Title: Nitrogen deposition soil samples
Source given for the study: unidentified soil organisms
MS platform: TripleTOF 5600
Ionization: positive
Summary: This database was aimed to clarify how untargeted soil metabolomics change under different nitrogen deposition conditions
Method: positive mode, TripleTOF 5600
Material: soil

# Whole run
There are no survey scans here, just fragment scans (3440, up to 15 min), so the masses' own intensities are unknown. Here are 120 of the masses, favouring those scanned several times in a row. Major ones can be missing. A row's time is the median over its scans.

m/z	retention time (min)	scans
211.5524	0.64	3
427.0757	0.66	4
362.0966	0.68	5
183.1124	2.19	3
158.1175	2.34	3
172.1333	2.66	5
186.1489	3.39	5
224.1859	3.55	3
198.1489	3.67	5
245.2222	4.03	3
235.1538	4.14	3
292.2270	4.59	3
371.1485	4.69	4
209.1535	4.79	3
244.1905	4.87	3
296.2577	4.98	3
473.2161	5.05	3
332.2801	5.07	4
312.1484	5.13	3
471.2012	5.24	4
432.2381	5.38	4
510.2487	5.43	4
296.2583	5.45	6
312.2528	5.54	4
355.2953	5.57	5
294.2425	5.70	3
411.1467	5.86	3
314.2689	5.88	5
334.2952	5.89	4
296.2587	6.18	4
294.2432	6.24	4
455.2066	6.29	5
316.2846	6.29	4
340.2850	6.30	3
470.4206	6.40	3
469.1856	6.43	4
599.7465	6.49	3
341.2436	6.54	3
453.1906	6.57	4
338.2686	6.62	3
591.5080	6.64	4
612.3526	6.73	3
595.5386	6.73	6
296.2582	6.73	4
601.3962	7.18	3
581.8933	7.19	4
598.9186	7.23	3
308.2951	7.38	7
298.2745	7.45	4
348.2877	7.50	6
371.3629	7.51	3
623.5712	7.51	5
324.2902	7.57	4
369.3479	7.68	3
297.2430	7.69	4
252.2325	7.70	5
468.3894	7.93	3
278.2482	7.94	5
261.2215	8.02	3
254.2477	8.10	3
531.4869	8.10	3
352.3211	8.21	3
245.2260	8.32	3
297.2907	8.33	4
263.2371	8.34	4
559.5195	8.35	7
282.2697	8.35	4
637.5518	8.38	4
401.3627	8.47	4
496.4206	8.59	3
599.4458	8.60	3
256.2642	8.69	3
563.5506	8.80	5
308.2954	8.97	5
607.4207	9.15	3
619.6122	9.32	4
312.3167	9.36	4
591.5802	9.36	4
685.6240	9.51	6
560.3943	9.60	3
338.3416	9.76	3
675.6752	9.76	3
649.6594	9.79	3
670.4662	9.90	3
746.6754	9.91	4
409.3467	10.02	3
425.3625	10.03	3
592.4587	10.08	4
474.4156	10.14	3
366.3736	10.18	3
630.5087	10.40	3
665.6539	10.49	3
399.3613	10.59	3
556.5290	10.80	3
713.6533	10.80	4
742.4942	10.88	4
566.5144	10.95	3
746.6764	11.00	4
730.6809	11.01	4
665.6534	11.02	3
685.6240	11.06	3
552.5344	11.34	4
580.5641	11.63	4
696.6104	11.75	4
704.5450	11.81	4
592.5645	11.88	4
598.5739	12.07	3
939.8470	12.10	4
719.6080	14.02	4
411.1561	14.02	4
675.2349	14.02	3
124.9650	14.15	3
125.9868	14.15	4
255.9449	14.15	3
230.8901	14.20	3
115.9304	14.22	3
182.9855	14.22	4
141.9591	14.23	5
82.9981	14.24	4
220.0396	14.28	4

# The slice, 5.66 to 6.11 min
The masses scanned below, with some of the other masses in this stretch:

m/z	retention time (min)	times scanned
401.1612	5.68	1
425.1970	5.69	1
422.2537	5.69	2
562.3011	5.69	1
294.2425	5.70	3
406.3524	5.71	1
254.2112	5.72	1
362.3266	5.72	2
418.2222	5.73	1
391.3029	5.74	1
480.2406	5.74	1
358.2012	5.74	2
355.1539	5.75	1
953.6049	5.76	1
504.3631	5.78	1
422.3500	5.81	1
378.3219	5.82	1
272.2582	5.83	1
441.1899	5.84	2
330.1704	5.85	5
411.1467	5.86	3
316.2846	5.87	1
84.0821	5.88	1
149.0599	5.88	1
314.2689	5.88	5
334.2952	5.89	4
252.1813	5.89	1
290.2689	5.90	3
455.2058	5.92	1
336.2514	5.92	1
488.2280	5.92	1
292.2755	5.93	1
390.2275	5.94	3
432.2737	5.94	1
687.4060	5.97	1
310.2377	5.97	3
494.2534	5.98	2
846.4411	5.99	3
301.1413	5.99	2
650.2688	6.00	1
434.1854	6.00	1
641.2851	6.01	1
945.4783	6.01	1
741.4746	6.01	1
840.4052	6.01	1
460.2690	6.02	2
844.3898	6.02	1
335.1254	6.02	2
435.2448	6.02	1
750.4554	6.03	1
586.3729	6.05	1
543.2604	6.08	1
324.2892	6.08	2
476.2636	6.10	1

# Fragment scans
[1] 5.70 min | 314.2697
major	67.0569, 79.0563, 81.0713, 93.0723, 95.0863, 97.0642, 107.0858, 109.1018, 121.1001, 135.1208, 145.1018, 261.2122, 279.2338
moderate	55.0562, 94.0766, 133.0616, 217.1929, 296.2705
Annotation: The ion is C18H36NO3+. Estimated probability 0.92.
Assigned peaks: 81.0713 C6H9+; 95.0863 C7H11+; 97.0642 C6H9O+; 107.0858 C8H11+; 109.1018 C8H13+; 121.1001 C9H13+; 145.1018 C11H13+; 279.2338 C18H31O2+

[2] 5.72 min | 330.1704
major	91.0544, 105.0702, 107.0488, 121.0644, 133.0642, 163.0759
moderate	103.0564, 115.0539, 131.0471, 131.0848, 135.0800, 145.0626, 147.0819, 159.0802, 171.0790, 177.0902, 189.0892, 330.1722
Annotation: Formula C19H20O4, ion [M+NH4]+. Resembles 2,2`-{Methylenebis[(4,1-phenylene)oxymethylene]}bis(oxirane) (c1cc(OCC2CO2)ccc1Cc1ccc(OCC2CO2)cc1) but not peak for peak; possibly an isomer.
Assigned peaks: 91.0544 C7H7+; 107.0488 C7H7O+; 115.0539 C9H7+; 121.0644 C8H9O+; 133.0642 C9H9O+; 147.0819 C10H11O+; 159.0802 C11H11O+; 163.0759 C10H11O2+; 171.0790 C12H11O+; 330.1722 precursor

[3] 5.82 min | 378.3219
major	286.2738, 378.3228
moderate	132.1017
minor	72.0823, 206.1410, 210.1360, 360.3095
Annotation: The ion is C20H44NO5+. Estimated probability 0.97.
Possible structures for C20H44NO5 [M]+ (probability): CCCCCCCCCCCC[N+](CCO)(CC(O)CO)CC(O)CO (in silico) 20%; not listed 80%
Assigned peaks: 72.0823 C4H10N+; 132.1017 C6H14NO2+; 286.2738 C17H36NO2+; 360.3095 C20H42NO4+; 378.3228 precursor

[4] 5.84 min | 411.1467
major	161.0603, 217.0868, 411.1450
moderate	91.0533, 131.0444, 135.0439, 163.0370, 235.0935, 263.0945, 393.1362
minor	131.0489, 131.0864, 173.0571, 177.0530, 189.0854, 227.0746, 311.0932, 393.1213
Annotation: Ion formula probably C23H23O7+. A better scan would help confirm this. Estimated probability 0.89.
Possible structures for C23H22O7 [M+H]+ (probability): COC(=O)C(C(=O)C=Cc1ccc(O)c(C)c1)C(=O)C=Cc1ccc(O)c(CO)c1 8%; COc1ccc(C=CC(=O)OCC(=O)COC(=O)C=Cc2ccc(OC)cc2)cc1 7%; COc1cccc(C=CC(=O)OCC(=O)COC(=O)C=Cc2cccc(OC)c2)c1 3%; not listed 82%
Assigned peaks: 91.0533 C7H7+; 131.0489 C9H7O+; 131.0864 C10H11+; 135.0439 C8H7O2+; 161.0603 C10H9O2+; 217.0868 C13H13O3+; 311.0932 C18H15O5+; 393.1362 C23H21O6+; 411.1450 precursor

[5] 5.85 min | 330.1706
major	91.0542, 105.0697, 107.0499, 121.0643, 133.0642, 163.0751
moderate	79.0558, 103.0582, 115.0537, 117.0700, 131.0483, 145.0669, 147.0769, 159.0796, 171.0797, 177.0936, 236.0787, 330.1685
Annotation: C19H20O4, [M+NH4]+: 2,2`-{Methylenebis[(4,1-phenylene)oxymethylene]}bis(oxirane) or an isomer (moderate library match). c1cc(OCC2CO2)ccc1Cc1ccc(OCC2CO2)cc1.
Assigned peaks: 79.0558 C6H7+; 91.0542 C7H7+; 107.0499 C7H7O+; 115.0537 C9H7+; 117.0700 C9H9+; 121.0643 C8H9O+; 133.0642 C9H9O+; 159.0796 C11H11O+; 163.0751 C10H11O2+; 171.0797 C12H11O+; 330.1685 precursor

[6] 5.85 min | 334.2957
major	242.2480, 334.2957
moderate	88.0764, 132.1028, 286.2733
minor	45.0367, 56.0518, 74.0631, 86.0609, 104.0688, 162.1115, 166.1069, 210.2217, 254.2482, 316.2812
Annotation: Ion C18H40NO4+, likely [M+H]+ of C18H39NO4; structure open. Estimated probability 0.93. Likely class: Organonitrogen compounds.
Possible structures for C18H39NO4 [M+H]+ (probability): CCCCCCCCCCCC[N+]([O-])(CCO)CCOCCO (in silico) 12%; 3-[2,3-dihydroxypropyl(dodecyl)amino]propane-1,2-diol, CCCCCCCCCCCCN(CC(O)CO)CC(O)CO 11%; not listed 77%
Assigned peaks: 86.0609 C4H8NO+; 88.0764 C4H10NO+; 132.1028 C6H14NO2+; 162.1115 C7H16NO3+; 166.1069 C6H16NO4+; 242.2480 C15H32NO+; 254.2482 C16H32NO+; 286.2733 C17H36NO2+; 334.2957 precursor

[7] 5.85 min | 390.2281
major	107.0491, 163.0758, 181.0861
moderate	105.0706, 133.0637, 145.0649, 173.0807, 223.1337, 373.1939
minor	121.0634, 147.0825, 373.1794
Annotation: Ion C22H32NO5+, likely [M+NH4]+ of C22H28O5; structure open. Estimated probability 0.89. Likely class: Benzene and substituted derivatives.
Possible structures for C22H28O5 [M+NH4]+ (probability): CC(C)OCC(O)COc1ccc(Cc2ccc(OCC3CO3)cc2)cc1 (in silico) 16%; not listed 84%
Assigned peaks: 105.0706 C8H9+; 107.0491 C7H7O+; 133.0637 C9H9O+; 145.0649 C10H9O+; 163.0758 C10H11O2+; 173.0807 C8H13O4+; 181.0861 C10H13O3+; 223.1337 C13H19O3+

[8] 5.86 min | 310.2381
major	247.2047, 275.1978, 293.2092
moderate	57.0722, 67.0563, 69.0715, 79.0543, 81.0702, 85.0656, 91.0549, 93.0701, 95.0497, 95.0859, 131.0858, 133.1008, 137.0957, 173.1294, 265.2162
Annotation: The ion is C18H32NO3+. Estimated probability 0.99.
Assigned peaks: 79.0543 C6H7+; 81.0702 C6H9+; 85.0656 C5H9O+; 91.0549 C7H7+; 93.0701 C7H9+; 95.0497 C6H7O+; 95.0859 C7H11+; 131.0858 C10H11+; 133.1008 C10H13+; 137.0957 C9H13O+; 247.2047 C17H27O+; 265.2162 C17H29O2+; 293.2092 C18H29O3+

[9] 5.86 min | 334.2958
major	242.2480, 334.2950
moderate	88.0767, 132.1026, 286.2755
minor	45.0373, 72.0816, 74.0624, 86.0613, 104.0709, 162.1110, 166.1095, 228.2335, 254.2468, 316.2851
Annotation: Ion C18H40NO4+, likely [M+H]+ of C18H39NO4; structure open. Estimated probability 0.93.
Possible structures for C18H39NO4 [M+H]+ (probability): CCCCCCCCCCCC[N+]([O-])(CCO)CCOCCO (in silico) 12%; 3-[2,3-dihydroxypropyl(dodecyl)amino]propane-1,2-diol, CCCCCCCCCCCCN(CC(O)CO)CC(O)CO 11%; not listed 77%
Assigned peaks: 86.0613 C4H8NO+; 88.0767 C4H10NO+; 104.0709 C4H10NO2+; 132.1026 C6H14NO2+; 242.2480 C15H32NO+; 254.2468 C16H32NO+; 286.2755 C17H36NO2+; 316.2851 C18H38NO3+; 334.2950 precursor

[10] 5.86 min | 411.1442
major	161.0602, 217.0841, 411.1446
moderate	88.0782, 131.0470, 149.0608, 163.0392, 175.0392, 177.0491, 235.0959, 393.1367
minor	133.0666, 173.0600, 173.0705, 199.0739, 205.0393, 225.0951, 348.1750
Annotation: The ion is C23H23O7+. Estimated probability 0.91.
Possible structures for C23H22O7 [M+H]+ (probability): COC(=O)C(C(=O)C=Cc1ccc(O)c(C)c1)C(=O)C=Cc1ccc(O)c(CO)c1 10%; COc1ccc(C=CC(=O)OCC(=O)COC(=O)C=Cc2ccc(OC)cc2)cc1 9%; COc1cccc(C=CC(=O)OCC(=O)COC(=O)C=Cc2cccc(OC)c2)c1 3%; not listed 78%
Assigned peaks: 149.0608 C9H9O2+; 161.0602 C10H9O2+; 163.0392 C9H7O3+; 173.0600 C11H9O2+; 175.0392 C10H7O3+; 199.0739 C13H11O2+; 217.0841 C13H13O3+; 235.0959 C13H15O4+; 393.1367 C23H21O6+; 411.1446 precursor

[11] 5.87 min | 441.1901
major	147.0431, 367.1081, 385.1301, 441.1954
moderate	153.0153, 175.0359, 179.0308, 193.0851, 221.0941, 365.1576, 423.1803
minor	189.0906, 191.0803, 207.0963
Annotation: Mass differences fit H2O to 423.1803, C4H8 to 385.1301. Ranked ion formulas (unconfirmed): C17H33N2O9S+ 0.10. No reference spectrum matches.

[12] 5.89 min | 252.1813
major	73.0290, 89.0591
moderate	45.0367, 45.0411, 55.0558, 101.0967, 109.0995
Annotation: Tentatively 2-[2-(2-butoxyethoxy)ethoxy]ethyl formate, CCCCOCCOCCOCCOC=O or a related isomer (C11H22O5, [M+NH4]+). Estimated probability 0.52.
Possible structures for C11H22O5 [M+NH4]+ (probability): 2-[2-(2-butoxyethoxy)ethoxy]ethyl formate, CCCCOCCOCCOCCOC=O 40%; not listed 60%
Assigned peaks: 55.0558 C4H7+; 73.0290 C3H5O2+; 89.0591 C4H9O2+; 101.0967 C6H13O+

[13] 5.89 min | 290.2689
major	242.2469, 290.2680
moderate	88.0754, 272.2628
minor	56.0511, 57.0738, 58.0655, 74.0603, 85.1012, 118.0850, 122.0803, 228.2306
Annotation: Ion C16H36NO3+, likely [M+H]+ of C16H35NO3; structure open. Estimated probability 0.88.
Possible structures for C16H35NO3 [M+H]+ (probability): N,N-bis(2-hydroxyethyl)dodecan-1-amine oxide, CCCCCCCCCCCC[N+]([O-])(CCO)CCO 49%; not listed 51%
Assigned peaks: 58.0655 C3H8N+; 74.0603 C3H8NO+; 85.1012 C6H13+; 88.0754 C4H10NO+; 118.0850 C5H12NO2+; 122.0803 C4H12NO3+; 228.2306 C14H30NO+; 242.2469 C15H32NO+; 290.2680 precursor

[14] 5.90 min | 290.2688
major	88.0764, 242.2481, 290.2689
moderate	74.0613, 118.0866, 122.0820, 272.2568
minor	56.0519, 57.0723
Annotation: Ion C16H36NO3+, likely [M+H]+ of C16H35NO3; structure open. Estimated probability 0.89.
Possible structures for C16H35NO3 [M+H]+ (probability): N,N-bis(2-hydroxyethyl)dodecan-1-amine oxide, CCCCCCCCCCCC[N+]([O-])(CCO)CCO 49%; not listed 51%
Assigned peaks: 74.0613 C3H8NO+; 88.0764 C4H10NO+; 118.0866 C5H12NO2+; 122.0820 C4H12NO3+; 242.2481 C15H32NO+; 272.2568 C16H34NO2+; 290.2689 precursor

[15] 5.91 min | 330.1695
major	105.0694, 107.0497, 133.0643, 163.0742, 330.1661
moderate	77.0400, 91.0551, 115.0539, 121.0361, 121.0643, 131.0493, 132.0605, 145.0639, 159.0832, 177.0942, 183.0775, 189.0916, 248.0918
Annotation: Tentatively c1cc(OCC2CO2)ccc1Cc1ccc(OCC2CO2)cc1 or a related isomer (C19H20O4, [M+NH4]+). Estimated probability 0.56.
Possible structures for C19H20O4 [M+NH4]+ (probability): c1cc(OCC2CO2)ccc1Cc1ccc(OCC2CO2)cc1 30%; c1ccc(OCC2CO2)c(Cc2ccccc2OCC2CO2)c1 12%; c1ccc(OCC2CO2)c(Cc2ccc(OCC3CO3)cc2)c1 7%; not listed 51%
Assigned peaks: 77.0400 C6H5+; 91.0551 C7H7+; 105.0694 C8H9+; 107.0497 C7H7O+; 115.0539 C9H7+; 121.0643 C8H9O+; 131.0493 C9H7O+; 133.0643 C9H9O+; 145.0639 C10H9O+; 163.0742 C10H11O2+; 189.0916 C12H13O2+; 248.0918 C13H14NO4+

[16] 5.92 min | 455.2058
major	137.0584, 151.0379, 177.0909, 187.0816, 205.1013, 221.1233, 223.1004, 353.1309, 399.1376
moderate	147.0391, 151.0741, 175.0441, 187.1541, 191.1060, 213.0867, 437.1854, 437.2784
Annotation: Ion formula probably C24H32NaO7+. A better scan would help confirm this.

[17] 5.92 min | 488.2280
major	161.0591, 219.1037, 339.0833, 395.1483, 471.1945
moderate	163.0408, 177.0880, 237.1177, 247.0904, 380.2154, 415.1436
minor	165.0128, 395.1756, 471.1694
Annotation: The ion is C26H34NO8+. Estimated probability 0.97.
Assigned peaks: 161.0591 C10H9O2+; 395.1483 C23H23O6+

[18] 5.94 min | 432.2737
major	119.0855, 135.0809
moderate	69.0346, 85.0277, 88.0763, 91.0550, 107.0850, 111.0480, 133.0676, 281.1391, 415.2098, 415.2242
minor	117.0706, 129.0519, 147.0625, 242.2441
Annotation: By mass alone: 91.0550 C7H7+, 88.0763 C4H10NO+, 69.0346 C4H5O+. No formula scored well. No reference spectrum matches.

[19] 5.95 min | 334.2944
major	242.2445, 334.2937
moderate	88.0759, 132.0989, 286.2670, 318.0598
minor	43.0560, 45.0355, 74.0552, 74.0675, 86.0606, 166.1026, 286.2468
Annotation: The ion is C18H40NO4+. A better scan would help confirm this.

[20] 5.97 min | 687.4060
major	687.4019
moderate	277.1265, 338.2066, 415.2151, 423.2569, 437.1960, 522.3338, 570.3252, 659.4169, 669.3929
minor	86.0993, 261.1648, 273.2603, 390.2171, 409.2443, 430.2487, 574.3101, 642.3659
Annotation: Formula only (level 4): C44H51FN4O2, [M+H]+.
Assigned peaks: 390.2171 C24H28N3O2+; 430.2487 C27H32N3O2+; 437.1960 C27H25N4O2+; 522.3338 C36H44NO2+; 570.3252 C39H41FN3+; 574.3101 C39H41FNO2+; 659.4169 C43H52FN4O+; 669.3929 C44H50FN4O+; 687.4019 precursor

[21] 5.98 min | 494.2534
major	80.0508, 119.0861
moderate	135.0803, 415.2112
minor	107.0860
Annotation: By mass alone: 119.0861 C9H11+, 80.0508 C5H6N+. Ranked ion formulas (unconfirmed): C29H36NO6+ 0.44. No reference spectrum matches.

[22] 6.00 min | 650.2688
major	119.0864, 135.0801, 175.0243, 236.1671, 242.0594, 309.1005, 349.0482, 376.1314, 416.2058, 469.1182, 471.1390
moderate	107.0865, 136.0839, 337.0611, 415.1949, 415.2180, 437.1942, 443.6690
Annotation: By mass alone: 119.0864 C9H11+, 107.0865 C8H11+. No formula scored well. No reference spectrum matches.

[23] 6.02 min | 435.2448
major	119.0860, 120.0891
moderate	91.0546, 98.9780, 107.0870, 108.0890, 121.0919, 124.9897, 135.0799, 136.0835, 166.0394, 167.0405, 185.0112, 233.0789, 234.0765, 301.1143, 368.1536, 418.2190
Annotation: Mass differences fit NH3 to 418.2190. By mass alone: 119.0860 C9H11+, 107.0870 C8H11+, 91.0546 C7H7+. Ranked ion formulas (unconfirmed): C18H35N4O8+ 0.26. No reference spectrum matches.

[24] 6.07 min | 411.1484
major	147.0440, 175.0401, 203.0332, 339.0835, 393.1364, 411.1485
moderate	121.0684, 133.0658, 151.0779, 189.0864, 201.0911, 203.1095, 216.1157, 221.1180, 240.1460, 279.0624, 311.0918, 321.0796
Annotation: Mass differences fit H2O to 393.1364. Ranked ion formulas (unconfirmed): C21H23N4O3S+ 0.33. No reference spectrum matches.

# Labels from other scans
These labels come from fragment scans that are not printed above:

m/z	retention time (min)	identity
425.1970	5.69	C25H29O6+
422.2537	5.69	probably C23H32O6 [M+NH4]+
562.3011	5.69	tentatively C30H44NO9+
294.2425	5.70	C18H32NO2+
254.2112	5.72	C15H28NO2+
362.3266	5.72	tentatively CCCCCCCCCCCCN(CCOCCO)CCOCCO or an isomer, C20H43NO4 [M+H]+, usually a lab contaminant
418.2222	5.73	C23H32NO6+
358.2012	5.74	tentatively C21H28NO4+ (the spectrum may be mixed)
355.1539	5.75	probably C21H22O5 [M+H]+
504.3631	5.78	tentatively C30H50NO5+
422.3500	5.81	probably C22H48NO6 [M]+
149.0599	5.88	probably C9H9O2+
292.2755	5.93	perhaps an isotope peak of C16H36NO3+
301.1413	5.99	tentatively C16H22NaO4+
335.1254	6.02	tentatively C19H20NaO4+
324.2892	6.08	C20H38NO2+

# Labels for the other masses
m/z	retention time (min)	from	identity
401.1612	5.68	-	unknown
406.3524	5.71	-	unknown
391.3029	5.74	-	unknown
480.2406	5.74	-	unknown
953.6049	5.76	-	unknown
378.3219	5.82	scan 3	C20H44NO5+
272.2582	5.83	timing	probably [M+H-H2O]+ of the molecule that gives 290.2689 (C16H35NO3)
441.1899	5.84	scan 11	unknown
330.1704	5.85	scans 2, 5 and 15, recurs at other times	tentatively 2,2`-{Methylenebis[(4,1-phenylene)oxymethylene]}bis(oxirane) or an isomer, C19H20O4 [M+NH4]+, usually a lab contaminant (perhaps background, or a peak's tail)
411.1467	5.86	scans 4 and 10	tentatively C23H23O7+
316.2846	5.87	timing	probably [M+H-H2O]+ of the molecule that gives 334.2952 (C18H39NO4)
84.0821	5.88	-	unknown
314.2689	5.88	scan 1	C18H36NO3+
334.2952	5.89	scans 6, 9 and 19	probably C18H39NO4 [M+H]+
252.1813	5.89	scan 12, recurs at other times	tentatively 2-[2-(2-butoxyethoxy)ethoxy]ethyl formate or an isomer, C11H22O5 [M+NH4]+, usually a lab contaminant (perhaps background, or a peak's tail)
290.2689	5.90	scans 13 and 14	probably C16H35NO3 [M+H]+
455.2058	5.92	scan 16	tentatively C24H32NaO7+
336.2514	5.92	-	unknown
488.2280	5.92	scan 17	C26H34NO8+
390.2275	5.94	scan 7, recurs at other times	probably C22H28O5 [M+NH4]+ (perhaps background, or a peak's tail)
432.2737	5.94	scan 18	unknown
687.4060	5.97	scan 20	probably C44H51FN4O2 [M+H]+
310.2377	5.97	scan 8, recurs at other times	C18H32NO3+ (perhaps background, or a peak's tail)
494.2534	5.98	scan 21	unknown
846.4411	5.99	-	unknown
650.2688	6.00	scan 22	unknown
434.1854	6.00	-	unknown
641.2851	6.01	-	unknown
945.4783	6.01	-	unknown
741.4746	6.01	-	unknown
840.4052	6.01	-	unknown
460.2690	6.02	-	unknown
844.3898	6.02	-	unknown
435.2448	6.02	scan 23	unknown
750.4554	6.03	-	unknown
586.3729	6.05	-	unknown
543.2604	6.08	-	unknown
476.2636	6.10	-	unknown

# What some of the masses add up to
- At 5.89 min, 2 masses probably come from one molecule, C18H39NO4: 334.2952 [M+H]+ and 316.2846 [M+H-H2O]+.
- At 5.90 min, 2 masses probably come from one molecule, C16H35NO3: 290.2689 [M+H]+ and 272.2582 [M+H-H2O]+.